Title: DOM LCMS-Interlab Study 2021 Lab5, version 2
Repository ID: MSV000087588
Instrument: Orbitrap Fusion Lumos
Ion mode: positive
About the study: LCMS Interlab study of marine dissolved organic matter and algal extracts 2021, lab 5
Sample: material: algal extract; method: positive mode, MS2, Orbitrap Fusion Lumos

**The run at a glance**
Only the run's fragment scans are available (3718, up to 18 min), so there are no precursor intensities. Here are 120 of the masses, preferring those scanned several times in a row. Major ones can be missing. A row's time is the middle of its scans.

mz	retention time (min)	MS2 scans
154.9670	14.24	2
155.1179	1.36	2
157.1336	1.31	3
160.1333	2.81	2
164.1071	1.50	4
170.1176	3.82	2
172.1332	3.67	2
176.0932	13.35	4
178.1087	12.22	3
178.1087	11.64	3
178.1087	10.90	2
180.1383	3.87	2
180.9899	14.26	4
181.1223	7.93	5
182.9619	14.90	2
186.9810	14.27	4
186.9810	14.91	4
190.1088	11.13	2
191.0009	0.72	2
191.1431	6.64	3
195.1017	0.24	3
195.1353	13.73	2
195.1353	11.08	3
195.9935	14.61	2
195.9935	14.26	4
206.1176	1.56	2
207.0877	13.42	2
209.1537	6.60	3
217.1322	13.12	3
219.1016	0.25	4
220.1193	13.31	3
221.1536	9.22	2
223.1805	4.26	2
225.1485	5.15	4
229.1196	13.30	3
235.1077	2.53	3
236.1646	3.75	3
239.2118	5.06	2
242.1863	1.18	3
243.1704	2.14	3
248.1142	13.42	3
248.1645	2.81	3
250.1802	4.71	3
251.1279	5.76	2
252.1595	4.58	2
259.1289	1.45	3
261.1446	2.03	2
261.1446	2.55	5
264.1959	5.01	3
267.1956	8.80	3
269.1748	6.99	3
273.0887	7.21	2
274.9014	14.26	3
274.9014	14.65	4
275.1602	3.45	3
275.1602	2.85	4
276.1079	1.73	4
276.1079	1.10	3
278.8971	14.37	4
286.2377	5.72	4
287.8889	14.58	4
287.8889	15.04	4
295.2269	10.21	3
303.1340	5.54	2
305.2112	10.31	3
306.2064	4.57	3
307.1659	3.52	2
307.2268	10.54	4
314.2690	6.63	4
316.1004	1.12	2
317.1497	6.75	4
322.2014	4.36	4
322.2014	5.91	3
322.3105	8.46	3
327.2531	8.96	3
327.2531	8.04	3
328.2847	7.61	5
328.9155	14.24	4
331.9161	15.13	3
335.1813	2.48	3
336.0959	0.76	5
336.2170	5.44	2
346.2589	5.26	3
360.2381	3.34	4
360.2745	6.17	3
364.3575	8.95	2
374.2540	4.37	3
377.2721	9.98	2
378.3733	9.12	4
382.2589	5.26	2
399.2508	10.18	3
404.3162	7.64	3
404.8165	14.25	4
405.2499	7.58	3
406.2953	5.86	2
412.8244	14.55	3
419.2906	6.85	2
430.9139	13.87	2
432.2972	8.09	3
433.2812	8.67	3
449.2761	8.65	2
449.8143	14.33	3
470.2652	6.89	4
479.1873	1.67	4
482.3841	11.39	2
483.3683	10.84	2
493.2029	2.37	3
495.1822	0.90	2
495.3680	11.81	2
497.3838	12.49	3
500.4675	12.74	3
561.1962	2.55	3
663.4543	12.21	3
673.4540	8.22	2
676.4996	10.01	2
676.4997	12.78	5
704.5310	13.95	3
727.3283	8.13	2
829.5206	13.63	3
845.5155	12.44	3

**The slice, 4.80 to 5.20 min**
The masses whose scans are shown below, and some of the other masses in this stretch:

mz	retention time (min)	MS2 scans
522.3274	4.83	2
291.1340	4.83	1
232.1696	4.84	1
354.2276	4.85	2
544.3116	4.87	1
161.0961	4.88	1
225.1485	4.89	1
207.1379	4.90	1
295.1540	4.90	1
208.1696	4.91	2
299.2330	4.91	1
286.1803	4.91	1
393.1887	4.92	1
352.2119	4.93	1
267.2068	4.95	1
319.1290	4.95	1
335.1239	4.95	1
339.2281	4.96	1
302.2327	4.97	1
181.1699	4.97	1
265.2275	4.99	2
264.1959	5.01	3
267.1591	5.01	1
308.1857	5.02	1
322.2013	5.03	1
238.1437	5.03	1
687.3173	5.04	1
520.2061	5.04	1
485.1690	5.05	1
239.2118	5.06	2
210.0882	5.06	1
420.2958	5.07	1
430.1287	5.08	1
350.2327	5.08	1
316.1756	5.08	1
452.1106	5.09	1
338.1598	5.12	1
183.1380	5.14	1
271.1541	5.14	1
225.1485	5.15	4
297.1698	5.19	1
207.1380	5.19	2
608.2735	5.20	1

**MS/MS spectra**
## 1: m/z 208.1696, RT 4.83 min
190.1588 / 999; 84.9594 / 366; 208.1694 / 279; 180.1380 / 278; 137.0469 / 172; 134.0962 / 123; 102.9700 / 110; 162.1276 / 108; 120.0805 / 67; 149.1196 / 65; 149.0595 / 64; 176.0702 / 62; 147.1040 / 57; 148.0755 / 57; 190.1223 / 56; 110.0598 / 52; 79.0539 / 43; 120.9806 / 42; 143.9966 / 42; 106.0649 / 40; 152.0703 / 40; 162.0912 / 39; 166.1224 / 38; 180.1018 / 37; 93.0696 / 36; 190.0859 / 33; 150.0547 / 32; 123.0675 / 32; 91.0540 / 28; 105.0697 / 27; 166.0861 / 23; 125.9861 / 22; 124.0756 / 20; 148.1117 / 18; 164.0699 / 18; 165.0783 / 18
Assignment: Ion C13H22NO+, likely [M+H]+ of C13H21NO; structure open. (p = 0.93).
Annotated peaks:
  208.1694 C13H22NO+ (precursor)
  190.1588 C13H20N+ (loss of H2O)
  180.1380 C11H18NO+ (loss of C2H4)
  162.1276 C11H16N+ (loss of C2H6O)
  134.0962 C9H12N+ (loss of C4H10O)
  120.0805 C8H10N+ (loss of C5H12O)
  110.0598 C6H8NO+ (loss of C7H14)
  106.0649 C7H8N+
  79.0539 C6H7+

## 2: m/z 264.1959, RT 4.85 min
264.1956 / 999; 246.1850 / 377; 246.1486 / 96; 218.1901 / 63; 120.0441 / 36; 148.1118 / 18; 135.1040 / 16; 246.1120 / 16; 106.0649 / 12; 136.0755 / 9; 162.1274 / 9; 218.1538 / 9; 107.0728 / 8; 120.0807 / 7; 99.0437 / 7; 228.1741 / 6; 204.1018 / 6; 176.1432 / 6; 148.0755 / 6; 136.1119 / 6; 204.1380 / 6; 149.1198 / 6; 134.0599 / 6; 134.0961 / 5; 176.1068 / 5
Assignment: Ion C16H26NO2+, likely [M+H]+ of C16H25NO2; structure open. (p = 0.94).
Annotated peaks:
  264.1956 C16H26NO2+ (precursor)
  246.1850 C16H24NO+ (loss of H2O)
  218.1901 C15H24N+ (loss of CH2O2)
  148.1118 C10H14N+
  120.0441 C7H6NO+
Candidates for C16H25NO2 [M+H]+, with the chance of each:
  11-pyridin-4-ylundecanoic acid, O=C(O)CCCCCCCCCCc1ccncc1: 10%
  11-pyridin-2-ylundecanoic acid, O=C(O)CCCCCCCCCCc1ccccn1: 9%
  something else: 81%

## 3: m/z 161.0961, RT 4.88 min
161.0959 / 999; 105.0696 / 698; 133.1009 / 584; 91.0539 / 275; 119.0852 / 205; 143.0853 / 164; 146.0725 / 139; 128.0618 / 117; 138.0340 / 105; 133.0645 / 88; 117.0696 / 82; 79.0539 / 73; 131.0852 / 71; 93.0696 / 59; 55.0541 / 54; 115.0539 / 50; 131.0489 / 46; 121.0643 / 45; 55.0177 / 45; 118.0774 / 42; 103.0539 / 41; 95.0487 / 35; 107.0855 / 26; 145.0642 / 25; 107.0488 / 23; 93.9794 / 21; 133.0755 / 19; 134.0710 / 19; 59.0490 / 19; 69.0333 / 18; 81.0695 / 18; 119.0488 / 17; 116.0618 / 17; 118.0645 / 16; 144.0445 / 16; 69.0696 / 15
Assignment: Composition C11H13O+; not identified further. May be an in-source fragment. (p = 1.00).
Annotated peaks:
  161.0959 C11H13O+ (precursor)
  146.0725 C10H10O+•
  143.0853 C11H11+ (loss of H2O)
  133.1009 C10H13+ (loss of CO)
  133.0645 C9H9O+ (loss of C2H4)
  131.0852 C10H11+ (loss of CH2O)
  131.0489 C9H7O+ (loss of C2H6)
  128.0618 C10H8+•
  121.0643 C8H9O+ (loss of C3H4)
  119.0852 C9H11+ (loss of C2H2O)
  117.0696 C9H9+ (loss of C2H4O)
  115.0539 C9H7+ (loss of C2H6O)
  105.0696 C8H9+ (loss of C3H4O)
  103.0539 C8H7+ (loss of C3H6O)
  95.0487 C6H7O+ (loss of C5H6)
  93.0696 C7H9+ (loss of C4H4O)
  91.0539 C7H7+ (loss of C4H6O)
  79.0539 C6H7+ (loss of C5H6O)
  55.0541 C4H7+
  55.0177 C3H3O+

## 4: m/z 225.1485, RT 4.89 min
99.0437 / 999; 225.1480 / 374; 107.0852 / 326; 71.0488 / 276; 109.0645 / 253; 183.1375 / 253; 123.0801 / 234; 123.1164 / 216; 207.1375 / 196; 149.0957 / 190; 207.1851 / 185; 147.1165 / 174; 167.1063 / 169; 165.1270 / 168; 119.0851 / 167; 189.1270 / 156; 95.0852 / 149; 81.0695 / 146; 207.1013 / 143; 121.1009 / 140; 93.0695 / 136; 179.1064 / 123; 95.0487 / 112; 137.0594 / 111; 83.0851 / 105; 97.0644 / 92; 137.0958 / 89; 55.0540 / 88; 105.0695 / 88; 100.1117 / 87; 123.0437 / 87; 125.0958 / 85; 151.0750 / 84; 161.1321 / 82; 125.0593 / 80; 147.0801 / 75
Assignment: Composition C13H21O3+; not identified further. (p = 1.00).
Annotated peaks:
  225.1480 C13H21O3+ (precursor)
  207.1375 C13H19O2+ (loss of H2O)
  189.1270 C13H17O+ (loss of 2 H2O)
  183.1375 C11H19O2+ (loss of C2H2O)
  179.1064 C11H15O2+ (loss of C2H6O)
  167.1063 C10H15O2+ (loss of C3H6O)
  165.1270 C11H17O+ (loss of C2H4O2)
  161.1321 C12H17+ (loss of CH2O2 + H2O)
  151.0750 C9H11O2+ (loss of C4H10O)
  149.0957 C10H13O+ (loss of C3H8O2)
  147.1165 C11H15+ (loss of C2H6O3)
  147.0801 C10H11O+
  137.0958 C9H13O+ (loss of C4H8O2)
  137.0594 C8H9O2+ (loss of C5H12O)
  125.0958 C8H13O+
  125.0593 C7H9O2+
  123.1164 C9H15+
  123.0801 C8H11O+
  123.0437 C7H7O2+
  121.1009 C9H13+
  119.0851 C9H11+
  109.0645 C7H9O+
  107.0852 C8H11+
  105.0695 C8H9+
  99.0437 C5H7O2+
  97.0644 C6H9O+
  95.0852 C7H11+
  95.0487 C6H7O+
  93.0695 C7H9+
  83.0851 C6H11+
  81.0695 C6H9+
  71.0488 C4H7O+
  55.0540 C4H7+

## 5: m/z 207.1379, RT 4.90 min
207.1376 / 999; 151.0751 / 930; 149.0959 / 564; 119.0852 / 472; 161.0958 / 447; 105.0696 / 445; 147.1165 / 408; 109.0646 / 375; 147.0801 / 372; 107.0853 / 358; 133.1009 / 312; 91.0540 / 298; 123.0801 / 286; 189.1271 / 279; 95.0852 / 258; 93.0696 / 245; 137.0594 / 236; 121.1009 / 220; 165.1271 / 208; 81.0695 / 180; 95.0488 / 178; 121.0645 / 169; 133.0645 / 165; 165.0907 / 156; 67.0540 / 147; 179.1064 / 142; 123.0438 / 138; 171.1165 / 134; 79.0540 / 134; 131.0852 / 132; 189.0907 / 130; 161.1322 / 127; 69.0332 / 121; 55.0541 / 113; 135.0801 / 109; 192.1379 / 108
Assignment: Composition C13H19O2+; not identified further. (p = 1.00).
Annotated peaks:
  207.1376 C13H19O2+ (precursor)
  189.1271 C13H17O+ (loss of H2O)
  179.1064 C11H15O2+ (loss of C2H4)
  171.1165 C13H15+ (loss of 2 H2O)
  165.1271 C11H17O+ (loss of C2H2O)
  165.0907 C10H13O2+ (loss of C3H6)
  161.1322 C12H17+ (loss of CH2O2)
  161.0958 C11H13O+ (loss of C2H6O)
  151.0751 C9H11O2+ (loss of C4H8)
  149.0959 C10H13O+ (loss of C3H6O)
  147.1165 C11H15+ (loss of C2H4O2)
  147.0801 C10H11O+ (loss of C3H8O)
  137.0594 C8H9O2+ (loss of C5H10)
  135.0801 C9H11O+ (loss of C4H8O)
  133.1009 C10H13+ (loss of C3H6O2)
  133.0645 C9H9O+ (loss of C4H10O)
  131.0852 C10H11+ (loss of C3H8O2)
  123.0801 C8H11O+ (loss of C5H8O)
  123.0438 C7H7O2+ (loss of C6H12)
  121.1009 C9H13+ (loss of C4H6O2)
  121.0645 C8H9O+ (loss of C5H10O)
  119.0852 C9H11+ (loss of C4H8O2)
  109.0646 C7H9O+ (loss of C6H10O)
  107.0853 C8H11+
  105.0696 C8H9+
  95.0852 C7H11+
  95.0488 C6H7O+
  93.0696 C7H9+
  91.0540 C7H7+
  81.0695 C6H9+
  79.0540 C6H7+
  69.0332 C4H5O+
  67.0540 C5H7+
  55.0541 C4H7+

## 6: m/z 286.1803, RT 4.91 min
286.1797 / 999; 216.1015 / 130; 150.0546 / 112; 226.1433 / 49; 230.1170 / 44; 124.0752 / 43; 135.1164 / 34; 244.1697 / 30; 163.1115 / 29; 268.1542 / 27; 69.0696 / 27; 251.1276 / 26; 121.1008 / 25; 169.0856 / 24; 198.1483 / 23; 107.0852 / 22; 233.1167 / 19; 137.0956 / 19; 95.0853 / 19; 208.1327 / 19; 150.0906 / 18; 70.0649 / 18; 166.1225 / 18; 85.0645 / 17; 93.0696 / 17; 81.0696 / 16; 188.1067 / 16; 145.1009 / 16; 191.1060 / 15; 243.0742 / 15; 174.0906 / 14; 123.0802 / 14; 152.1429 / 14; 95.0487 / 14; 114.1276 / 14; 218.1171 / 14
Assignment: Ion C18H24NO2+, likely [M+H]+ of C18H23NO2; structure open. (p = 0.82).
Annotated peaks:
  286.1797 C18H24NO2+ (precursor)
  244.1697 C16H22NO+ (loss of C2H2O)
  230.1170 C14H16NO2+ (loss of C4H8)
  218.1171 C13H16NO2+ (loss of C5H8)
  216.1015 C13H14NO2+ (loss of C5H10)
  208.1327 C12H18NO2+ (loss of C6H6)
  198.1483 C11H20NO2+ (loss of C7H4)
  191.1060 C12H15O2+ (loss of C6H9N)
  188.1067 C12H14NO+ (loss of C6H10O)
  174.0906 C11H12NO+
  166.1225 C10H16NO+
  163.1115 C11H15O+
  152.1429 C10H18N+
  150.0906 C9H12NO+
  150.0546 C8H8NO2+
  145.1009 C11H13+
  137.0956 C9H13O+
  135.1164 C10H15+
  124.0752 C7H10NO+
  123.0802 C8H11O+
  121.1008 C9H13+
  114.1276 C7H16N+
  107.0852 C8H11+
  95.0853 C7H11+
  95.0487 C6H7O+
  93.0696 C7H9+
  85.0645 C5H9O+
  81.0696 C6H9+
  70.0649 C4H8N+
  69.0696 C5H9+

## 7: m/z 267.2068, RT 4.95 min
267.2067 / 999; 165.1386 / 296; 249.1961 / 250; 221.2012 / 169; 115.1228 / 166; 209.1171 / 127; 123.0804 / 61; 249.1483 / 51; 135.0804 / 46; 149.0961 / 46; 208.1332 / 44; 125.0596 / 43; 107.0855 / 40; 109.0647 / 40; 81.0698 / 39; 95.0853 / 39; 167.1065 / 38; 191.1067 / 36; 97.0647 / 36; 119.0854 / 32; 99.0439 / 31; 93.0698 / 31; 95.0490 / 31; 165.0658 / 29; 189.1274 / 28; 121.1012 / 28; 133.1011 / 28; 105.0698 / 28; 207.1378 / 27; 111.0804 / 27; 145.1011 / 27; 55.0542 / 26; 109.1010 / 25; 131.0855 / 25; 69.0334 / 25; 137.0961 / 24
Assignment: Composition C15H27N2O2+; not identified further. Another ion of the same compound would help confirm this. (p = 0.90).
Annotated peaks:
  267.2067 C15H27N2O2+ (precursor)
  249.1961 C15H25N2O+ (loss of H2O)
  221.2012 C14H25N2+ (loss of CH2O2)
  208.1332 C12H18NO2+ (loss of C3H9N)
  207.1378 C13H19O2+ (loss of C2H8N2)
  189.1274 C13H17O+
  167.1065 C10H15O2+
  165.1386 C10H17N2+
  149.0961 C10H13O+
  145.1011 C11H13+
  137.0961 C9H13O+
  135.0804 C9H11O+
  133.1011 C10H13+
  131.0855 C10H11+
  125.0596 C7H9O2+
  123.0804 C8H11O+
  121.1012 C9H13+
  119.0854 C9H11+
  115.1228 C6H15N2+
  111.0804 C7H11O+
  109.1010 C8H13+
  109.0647 C7H9O+
  107.0855 C8H11+
  105.0698 C8H9+
  99.0439 C5H7O2+
  97.0647 C6H9O+
  95.0853 C7H11+
  95.0490 C6H7O+
  93.0698 C7H9+
  81.0698 C6H9+
  69.0334 C4H5O+
  55.0542 C4H7+

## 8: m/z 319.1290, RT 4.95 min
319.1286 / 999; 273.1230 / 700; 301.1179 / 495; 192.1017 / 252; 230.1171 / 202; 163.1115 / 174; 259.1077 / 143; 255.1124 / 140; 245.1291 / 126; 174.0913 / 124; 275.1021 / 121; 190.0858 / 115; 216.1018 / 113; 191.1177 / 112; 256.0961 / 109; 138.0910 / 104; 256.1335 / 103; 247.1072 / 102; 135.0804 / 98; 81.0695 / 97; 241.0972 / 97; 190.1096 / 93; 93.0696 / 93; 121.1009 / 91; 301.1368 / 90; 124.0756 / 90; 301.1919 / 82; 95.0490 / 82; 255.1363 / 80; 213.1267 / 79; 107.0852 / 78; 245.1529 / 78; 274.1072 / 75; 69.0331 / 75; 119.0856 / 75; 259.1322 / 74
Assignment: Composition C16H19N2O5+; not identified further. (p = 0.97).
Annotated peaks:
  319.1286 C16H19N2O5+ (precursor)
  301.1179 C16H17N2O4+ (loss of H2O)
  275.1021 C14H15N2O4+ (loss of C2H4O)
  274.1072 C15H16NO4+ (loss of CH3NO)
  273.1230 C15H17N2O3+ (loss of CH2O2)
  259.1077 C14H15N2O3+ (loss of C2H4O2)
  256.0961 C15H14NO3+ (loss of CH5NO2)
  255.1124 C15H15N2O2+ (loss of CH2O2 + H2O)
  247.1072 C13H15N2O3+ (loss of C3H4O2)
  241.0972 C14H13N2O2+ (loss of C2H6O3)
  230.1171 C14H16NO2+ (loss of C2H3NO3)
  216.1018 C13H14NO2+
  213.1267 C15H17O+
  192.1017 C11H14NO2+
  191.1177 C11H15N2O+
  190.1096 C11H14N2O+•
  190.0858 C11H12NO2+
  174.0913 C11H12NO+
  163.1115 C11H15O+
  138.0910 C8H12NO+
  135.0804 C9H11O+
  124.0756 C7H10NO+
  121.1009 C9H13+
  119.0856 C9H11+
  107.0852 C8H11+
  95.0490 C6H7O+
  93.0696 C7H9+
  81.0695 C6H9+
  69.0331 C4H5O+

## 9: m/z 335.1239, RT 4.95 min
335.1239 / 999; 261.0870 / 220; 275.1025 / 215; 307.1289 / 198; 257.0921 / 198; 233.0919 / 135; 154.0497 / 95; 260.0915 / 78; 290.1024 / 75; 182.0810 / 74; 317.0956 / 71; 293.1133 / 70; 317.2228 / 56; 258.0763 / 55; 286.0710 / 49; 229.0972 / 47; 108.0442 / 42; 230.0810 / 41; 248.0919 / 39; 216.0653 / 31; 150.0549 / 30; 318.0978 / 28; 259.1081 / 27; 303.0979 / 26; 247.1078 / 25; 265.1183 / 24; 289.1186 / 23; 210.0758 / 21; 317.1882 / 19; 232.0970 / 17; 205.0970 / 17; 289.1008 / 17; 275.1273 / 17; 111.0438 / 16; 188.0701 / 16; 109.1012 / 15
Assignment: Composition C16H19N2O6+; not identified further. (p = 0.98).
Annotated peaks:
  335.1239 C16H19N2O6+ (precursor)
  307.1289 C15H19N2O5+ (loss of CO)
  293.1133 C14H17N2O5+ (loss of C2H2O)
  290.1024 C15H16NO5+ (loss of CH3NO)
  289.1186 C15H17N2O4+ (loss of CH2O2)
  286.0710 C15H12NO5+
  275.1025 C14H15N2O4+ (loss of C2H4O2)
  265.1183 C13H17N2O4+ (loss of C3H2O2)
  261.0870 C13H13N2O4+ (loss of C3H6O2)
  260.0915 C14H14NO4+ (loss of C2H5NO2)
  258.0763 C14H12NO4+ (loss of C2H7NO2)
  257.0921 C14H13N2O3+ (loss of C2H6O3)
  248.0919 C13H14NO4+ (loss of C3H5NO2)
  247.1078 C13H15N2O3+ (loss of C3H4O3)
  233.0919 C12H13N2O3+
  232.0970 C13H14NO3+
  230.0810 C13H12NO3+
  229.0972 C13H13N2O2+
  216.0653 C12H10NO3+
  210.0758 C10H12NO4+
  205.0970 C11H13N2O2+
  188.0701 C11H10NO2+
  182.0810 C9H12NO3+
  154.0497 C7H8NO3+
  150.0549 C8H8NO2+
  111.0438 C6H7O2+
  109.1012 C8H13+
  108.0442 C6H6NO+

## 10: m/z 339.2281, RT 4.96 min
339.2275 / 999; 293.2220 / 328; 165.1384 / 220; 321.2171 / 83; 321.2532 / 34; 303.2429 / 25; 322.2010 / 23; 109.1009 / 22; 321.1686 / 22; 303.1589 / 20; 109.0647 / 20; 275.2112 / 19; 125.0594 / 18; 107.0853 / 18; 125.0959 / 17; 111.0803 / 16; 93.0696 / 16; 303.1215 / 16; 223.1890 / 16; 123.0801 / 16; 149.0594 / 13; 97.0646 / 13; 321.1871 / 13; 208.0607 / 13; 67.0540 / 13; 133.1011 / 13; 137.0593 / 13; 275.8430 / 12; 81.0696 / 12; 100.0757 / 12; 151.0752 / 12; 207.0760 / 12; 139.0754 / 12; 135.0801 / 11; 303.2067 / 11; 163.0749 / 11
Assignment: Composition C18H31N2O4+; not identified further. (p = 0.99).
Annotated peaks:
  339.2275 C18H31N2O4+ (precursor)
  322.2010 C18H28NO4+ (loss of NH3)
  321.2171 C18H29N2O3+ (loss of H2O)
  293.2220 C17H29N2O2+ (loss of CH2O2)
  275.2112 C17H27N2O+ (loss of CH2O2 + H2O)
  165.1384 C10H17N2+
  149.0594 C9H9O2+
  125.0959 C8H13O+
  125.0594 C7H9O2+
  123.0801 C8H11O+
  111.0803 C7H11O+
  109.1009 C8H13+
  109.0647 C7H9O+
  107.0853 C8H11+
  93.0696 C7H9+

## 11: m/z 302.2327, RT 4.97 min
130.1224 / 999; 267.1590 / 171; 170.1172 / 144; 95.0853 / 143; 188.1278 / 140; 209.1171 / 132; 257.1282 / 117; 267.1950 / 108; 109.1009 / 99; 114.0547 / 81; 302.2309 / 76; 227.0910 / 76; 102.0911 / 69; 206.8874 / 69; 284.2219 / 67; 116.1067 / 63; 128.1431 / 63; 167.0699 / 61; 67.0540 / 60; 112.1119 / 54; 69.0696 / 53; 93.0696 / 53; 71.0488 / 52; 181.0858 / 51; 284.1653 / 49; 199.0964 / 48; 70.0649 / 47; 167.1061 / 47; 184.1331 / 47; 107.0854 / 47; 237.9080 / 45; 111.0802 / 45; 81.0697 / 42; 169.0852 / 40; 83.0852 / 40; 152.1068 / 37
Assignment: Composition C16H32NO4+; not identified further. (p = 0.95).
Annotated peaks:
  302.2309 C16H32NO4+ (precursor)
  284.2219 C16H30NO3+ (loss of H2O)
  267.1950 C16H27O3+ (loss of H2O + NH3)
  188.1278 C9H18NO3+
  184.1331 C10H18NO2+
  170.1172 C9H16NO2+
  111.0802 C7H11O+
  109.1009 C8H13+
  107.0854 C8H11+
  95.0853 C7H11+
  93.0696 C7H9+
  81.0697 C6H9+
  71.0488 C4H7O+
  69.0696 C5H9+
  67.0540 C5H7+

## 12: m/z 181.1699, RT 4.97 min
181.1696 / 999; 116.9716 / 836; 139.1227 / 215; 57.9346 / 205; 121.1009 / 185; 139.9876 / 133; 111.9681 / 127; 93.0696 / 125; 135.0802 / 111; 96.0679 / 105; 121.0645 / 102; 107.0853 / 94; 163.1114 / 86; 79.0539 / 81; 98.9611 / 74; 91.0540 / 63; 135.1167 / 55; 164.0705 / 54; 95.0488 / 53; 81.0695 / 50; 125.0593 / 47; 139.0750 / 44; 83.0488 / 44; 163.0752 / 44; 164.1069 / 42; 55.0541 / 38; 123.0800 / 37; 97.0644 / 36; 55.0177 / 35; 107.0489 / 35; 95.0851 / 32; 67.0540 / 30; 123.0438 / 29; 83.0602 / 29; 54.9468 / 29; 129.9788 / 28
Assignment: Precursor loses C3H6 to 139.1227. Small ions: 139.1227 C8H15N2+, 135.1167 C10H15+, 121.1009 C9H13+, 107.0853 C8H11+, 93.0696 C7H9+, 81.0695 C6H9+, 79.0539 C6H7+.

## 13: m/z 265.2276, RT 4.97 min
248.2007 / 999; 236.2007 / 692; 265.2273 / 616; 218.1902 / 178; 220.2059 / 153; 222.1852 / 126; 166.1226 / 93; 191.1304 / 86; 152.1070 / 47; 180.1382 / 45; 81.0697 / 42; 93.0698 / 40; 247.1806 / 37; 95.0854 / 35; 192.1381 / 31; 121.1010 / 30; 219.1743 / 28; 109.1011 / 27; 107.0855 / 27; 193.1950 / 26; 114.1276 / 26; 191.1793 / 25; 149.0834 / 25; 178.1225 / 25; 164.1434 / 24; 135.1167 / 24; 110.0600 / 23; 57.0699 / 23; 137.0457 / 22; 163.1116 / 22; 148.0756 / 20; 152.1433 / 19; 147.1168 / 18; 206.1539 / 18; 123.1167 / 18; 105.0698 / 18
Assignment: Composition C16H29N2O+; not identified further. (p = 0.94).
Annotated peaks:
  265.2273 C16H29N2O+ (precursor)
  248.2007 C16H26NO+ (loss of NH3)
  236.2007 C15H26NO+ (loss of CH3N)
  222.1852 C14H24NO+ (loss of C2H5N)
  220.2059 C15H26N+ (loss of CH3NO)
  218.1902 C15H24N+ (loss of CH5NO)
  180.1382 C11H18NO+ (loss of C5H11N)
  166.1226 C10H16NO+ (loss of C6H13N)
  152.1070 C9H14NO+
  81.0697 C6H9+

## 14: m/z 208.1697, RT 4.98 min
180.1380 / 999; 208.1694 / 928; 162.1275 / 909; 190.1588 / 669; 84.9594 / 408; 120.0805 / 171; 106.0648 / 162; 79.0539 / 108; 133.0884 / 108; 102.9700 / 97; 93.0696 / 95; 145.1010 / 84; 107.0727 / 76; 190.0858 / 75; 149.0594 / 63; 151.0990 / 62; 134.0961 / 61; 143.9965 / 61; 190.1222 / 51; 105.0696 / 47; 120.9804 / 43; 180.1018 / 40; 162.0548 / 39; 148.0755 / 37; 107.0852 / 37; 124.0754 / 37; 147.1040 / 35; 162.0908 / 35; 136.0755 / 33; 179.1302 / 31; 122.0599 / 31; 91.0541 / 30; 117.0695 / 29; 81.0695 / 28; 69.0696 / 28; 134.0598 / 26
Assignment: Ion C13H22NO+, likely [M+H]+ of C13H21NO; structure open. (p = 0.94).
Annotated peaks:
  208.1694 C13H22NO+ (precursor)
  190.1588 C13H20N+ (loss of H2O)
  180.1380 C11H18NO+ (loss of C2H4)
  162.1275 C11H16N+ (loss of C2H6O)
  145.1010 C11H13+
  134.0961 C9H12N+ (loss of C4H10O)
  120.0805 C8H10N+ (loss of C5H12O)
  106.0648 C7H8N+
  105.0696 C8H9+
  93.0696 C7H9+
  79.0539 C6H7+

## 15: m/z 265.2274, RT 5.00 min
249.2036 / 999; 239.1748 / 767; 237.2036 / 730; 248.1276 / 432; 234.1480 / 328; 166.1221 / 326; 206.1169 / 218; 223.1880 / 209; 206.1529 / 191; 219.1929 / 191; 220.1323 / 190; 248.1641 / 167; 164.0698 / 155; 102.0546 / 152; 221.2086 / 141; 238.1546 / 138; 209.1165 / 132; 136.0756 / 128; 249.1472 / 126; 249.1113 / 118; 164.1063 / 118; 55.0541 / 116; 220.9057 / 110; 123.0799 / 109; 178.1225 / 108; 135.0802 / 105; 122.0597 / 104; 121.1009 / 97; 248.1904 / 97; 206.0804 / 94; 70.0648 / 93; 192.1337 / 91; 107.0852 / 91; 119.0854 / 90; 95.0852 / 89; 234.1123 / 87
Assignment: Composition C16H29N2O+; not identified further. This scan alone may not settle the call. Much of the strong signal is not assigned to this ion.

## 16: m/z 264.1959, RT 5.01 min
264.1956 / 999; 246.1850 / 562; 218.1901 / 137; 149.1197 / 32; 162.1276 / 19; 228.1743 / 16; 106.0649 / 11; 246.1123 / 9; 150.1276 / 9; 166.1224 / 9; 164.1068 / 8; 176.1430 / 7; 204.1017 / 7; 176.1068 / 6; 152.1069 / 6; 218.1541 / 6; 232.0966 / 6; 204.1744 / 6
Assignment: Ion C16H26NO2+, likely [M+H]+ of C16H25NO2; structure open. (p = 0.96).
Annotated peaks:
  264.1956 C16H26NO2+ (precursor)
  246.1850 C16H24NO+ (loss of H2O)
  218.1901 C15H24N+ (loss of CH2O2)
Candidates for C16H25NO2 [M+H]+, with the chance of each:
  11-pyridin-4-ylundecanoic acid, O=C(O)CCCCCCCCCCc1ccncc1: 10%
  11-pyridin-2-ylundecanoic acid, O=C(O)CCCCCCCCCCc1ccccn1: 9%
  something else: 81%

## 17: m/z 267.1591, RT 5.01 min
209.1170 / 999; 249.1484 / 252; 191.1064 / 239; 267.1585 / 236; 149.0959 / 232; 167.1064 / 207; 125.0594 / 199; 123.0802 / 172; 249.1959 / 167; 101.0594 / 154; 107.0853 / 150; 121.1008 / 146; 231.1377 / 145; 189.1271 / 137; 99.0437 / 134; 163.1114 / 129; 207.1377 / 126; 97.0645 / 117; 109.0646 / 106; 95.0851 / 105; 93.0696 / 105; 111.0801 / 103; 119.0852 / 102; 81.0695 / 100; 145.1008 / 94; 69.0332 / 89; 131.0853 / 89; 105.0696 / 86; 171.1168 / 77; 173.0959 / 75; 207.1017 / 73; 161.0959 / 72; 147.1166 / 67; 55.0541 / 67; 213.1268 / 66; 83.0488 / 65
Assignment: Composition C15H23O4+; not identified further. (p = 1.00).
Annotated peaks:
  267.1585 C15H23O4+ (precursor)
  249.1484 C15H21O3+ (loss of H2O)
  231.1377 C15H19O2+ (loss of 2 H2O)
  213.1268 C15H17O+ (loss of 3 H2O)
  209.1170 C12H17O3+ (loss of C3H6O)
  207.1377 C13H19O2+ (loss of C2H4O2)
  207.1017 C12H15O3+ (loss of C3H8O)
  191.1064 C12H15O2+ (loss of C3H8O2)
  189.1271 C13H17O+ (loss of C2H6O3)
  173.0959 C12H13O+
  171.1168 C13H15+
  167.1064 C10H15O2+
  163.1114 C11H15O+
  161.0959 C11H13O+
  149.0959 C10H13O+
  147.1166 C11H15+
  145.1008 C11H13+
  131.0853 C10H11+
  125.0594 C7H9O2+
  123.0802 C8H11O+
  121.1008 C9H13+
  119.0852 C9H11+
  111.0801 C7H11O+
  109.0646 C7H9O+
  107.0853 C8H11+
  105.0696 C8H9+
  101.0594 C5H9O2+
  99.0437 C5H7O2+
  97.0645 C6H9O+
  95.0851 C7H11+
  93.0696 C7H9+
  83.0488 C5H7O+
  81.0695 C6H9+
  69.0332 C4H5O+
  55.0541 C4H7+

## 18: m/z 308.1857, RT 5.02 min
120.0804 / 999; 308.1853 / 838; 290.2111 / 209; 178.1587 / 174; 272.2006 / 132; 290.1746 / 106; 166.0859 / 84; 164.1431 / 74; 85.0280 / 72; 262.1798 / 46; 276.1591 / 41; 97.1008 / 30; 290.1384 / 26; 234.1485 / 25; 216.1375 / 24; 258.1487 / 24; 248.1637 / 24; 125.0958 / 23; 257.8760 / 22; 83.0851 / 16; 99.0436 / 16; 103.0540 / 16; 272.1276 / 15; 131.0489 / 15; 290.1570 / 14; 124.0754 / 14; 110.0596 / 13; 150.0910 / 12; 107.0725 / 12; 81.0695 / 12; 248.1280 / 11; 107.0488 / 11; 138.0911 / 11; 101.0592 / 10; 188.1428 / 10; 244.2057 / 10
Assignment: Ion C17H26NO4+, likely [M+H]+ of C17H25NO4; structure open. (p = 0.94). Class: Carboxylic acids and derivatives.
Annotated peaks:
  308.1853 C17H26NO4+ (precursor)
  290.1746 C17H24NO3+ (loss of H2O)
  276.1591 C16H22NO3+ (loss of CH4O)
  262.1798 C16H24NO2+ (loss of CH2O2)
  178.1587 C12H20N+
  166.0859 C9H12NO2+
  164.1431 C11H18N+
  120.0804 C8H10N+
  85.0280 C4H5O2+

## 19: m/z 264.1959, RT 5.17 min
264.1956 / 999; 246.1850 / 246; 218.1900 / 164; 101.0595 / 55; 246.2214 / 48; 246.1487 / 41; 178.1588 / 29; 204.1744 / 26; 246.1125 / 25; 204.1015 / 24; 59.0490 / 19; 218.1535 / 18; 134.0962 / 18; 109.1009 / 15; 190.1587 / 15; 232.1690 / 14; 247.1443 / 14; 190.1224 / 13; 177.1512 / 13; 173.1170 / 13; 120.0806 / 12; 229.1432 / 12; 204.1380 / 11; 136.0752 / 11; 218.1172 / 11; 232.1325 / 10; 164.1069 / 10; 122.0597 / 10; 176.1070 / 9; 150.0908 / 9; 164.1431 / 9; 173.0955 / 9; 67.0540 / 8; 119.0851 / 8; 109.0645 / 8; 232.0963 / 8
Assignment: Ion C16H26NO2+, likely [M+H]+ of C16H25NO2; structure open. (p = 0.81).
Annotated peaks:
  264.1956 C16H26NO2+ (precursor)
  246.1850 C16H24NO+ (loss of H2O)
  232.1690 C15H22NO+ (loss of CH4O)
  218.1900 C15H24N+ (loss of CH2O2)
  218.1535 C14H20NO+ (loss of C2H6O)
  204.1744 C14H22N+ (loss of C2H4O2)
  204.1380 C13H18NO+ (loss of C3H8O)
  190.1587 C13H20N+ (loss of C3H6O2)
  190.1224 C12H16NO+ (loss of C4H10O)
  178.1588 C12H20N+ (loss of C4H6O2)
  164.1069 C10H14NO+
  136.0752 C8H10NO+
  134.0962 C9H12N+
  120.0806 C8H10N+
  109.1009 C8H13+
  101.0595 C5H9O2+
  59.0490 C3H7O+

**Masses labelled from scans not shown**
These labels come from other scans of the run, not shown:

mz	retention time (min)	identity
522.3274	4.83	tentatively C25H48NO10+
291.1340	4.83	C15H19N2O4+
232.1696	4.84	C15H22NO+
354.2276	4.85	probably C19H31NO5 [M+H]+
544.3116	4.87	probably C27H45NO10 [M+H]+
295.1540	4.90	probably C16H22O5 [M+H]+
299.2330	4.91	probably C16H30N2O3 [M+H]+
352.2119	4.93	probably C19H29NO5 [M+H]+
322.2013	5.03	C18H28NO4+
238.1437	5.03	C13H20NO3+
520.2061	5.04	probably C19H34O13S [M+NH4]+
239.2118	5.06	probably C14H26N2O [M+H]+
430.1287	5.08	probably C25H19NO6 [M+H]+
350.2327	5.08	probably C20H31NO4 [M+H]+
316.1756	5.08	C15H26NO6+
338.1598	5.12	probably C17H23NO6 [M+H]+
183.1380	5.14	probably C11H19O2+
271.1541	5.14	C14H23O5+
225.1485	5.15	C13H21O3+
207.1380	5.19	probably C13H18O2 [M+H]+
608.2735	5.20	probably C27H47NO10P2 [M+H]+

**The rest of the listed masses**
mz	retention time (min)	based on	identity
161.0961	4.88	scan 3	C11H13O+
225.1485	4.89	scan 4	C13H21O3+
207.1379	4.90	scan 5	C13H19O2+
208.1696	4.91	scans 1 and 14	probably C13H21NO [M+H]+
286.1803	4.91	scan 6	probably C18H23NO2 [M+H]+
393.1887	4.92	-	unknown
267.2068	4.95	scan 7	probably C15H27N2O2+
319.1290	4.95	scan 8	C16H19N2O5+
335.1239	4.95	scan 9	C16H19N2O6+
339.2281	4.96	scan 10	C18H31N2O4+
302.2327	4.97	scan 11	C16H32NO4+
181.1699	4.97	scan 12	unknown
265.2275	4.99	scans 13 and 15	C16H29N2O+
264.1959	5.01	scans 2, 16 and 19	probably C16H25NO2 [M+H]+
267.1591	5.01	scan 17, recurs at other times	C15H23O4+ (perhaps background, or a peak's tail)
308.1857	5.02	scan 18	probably C17H25NO4 [M+H]+
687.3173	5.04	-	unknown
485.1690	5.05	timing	probably [M+H-H2O]+ of the molecule that gives 520.2061 (C19H34O13S)
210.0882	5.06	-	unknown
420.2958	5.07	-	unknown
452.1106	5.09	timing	probably [M+Na]+ of the molecule that gives 430.1287 (C25H19NO6)
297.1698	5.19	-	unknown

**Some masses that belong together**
- At 5.04 min, 2 masses probably come from one molecule, C19H34O13S: 520.2061 [M+NH4]+ and 485.1690 [M+H-H2O]+.
- At 5.08 min, 2 masses probably come from one molecule, C25H19NO6: 430.1287 [M+H]+ and 452.1106 [M+Na]+.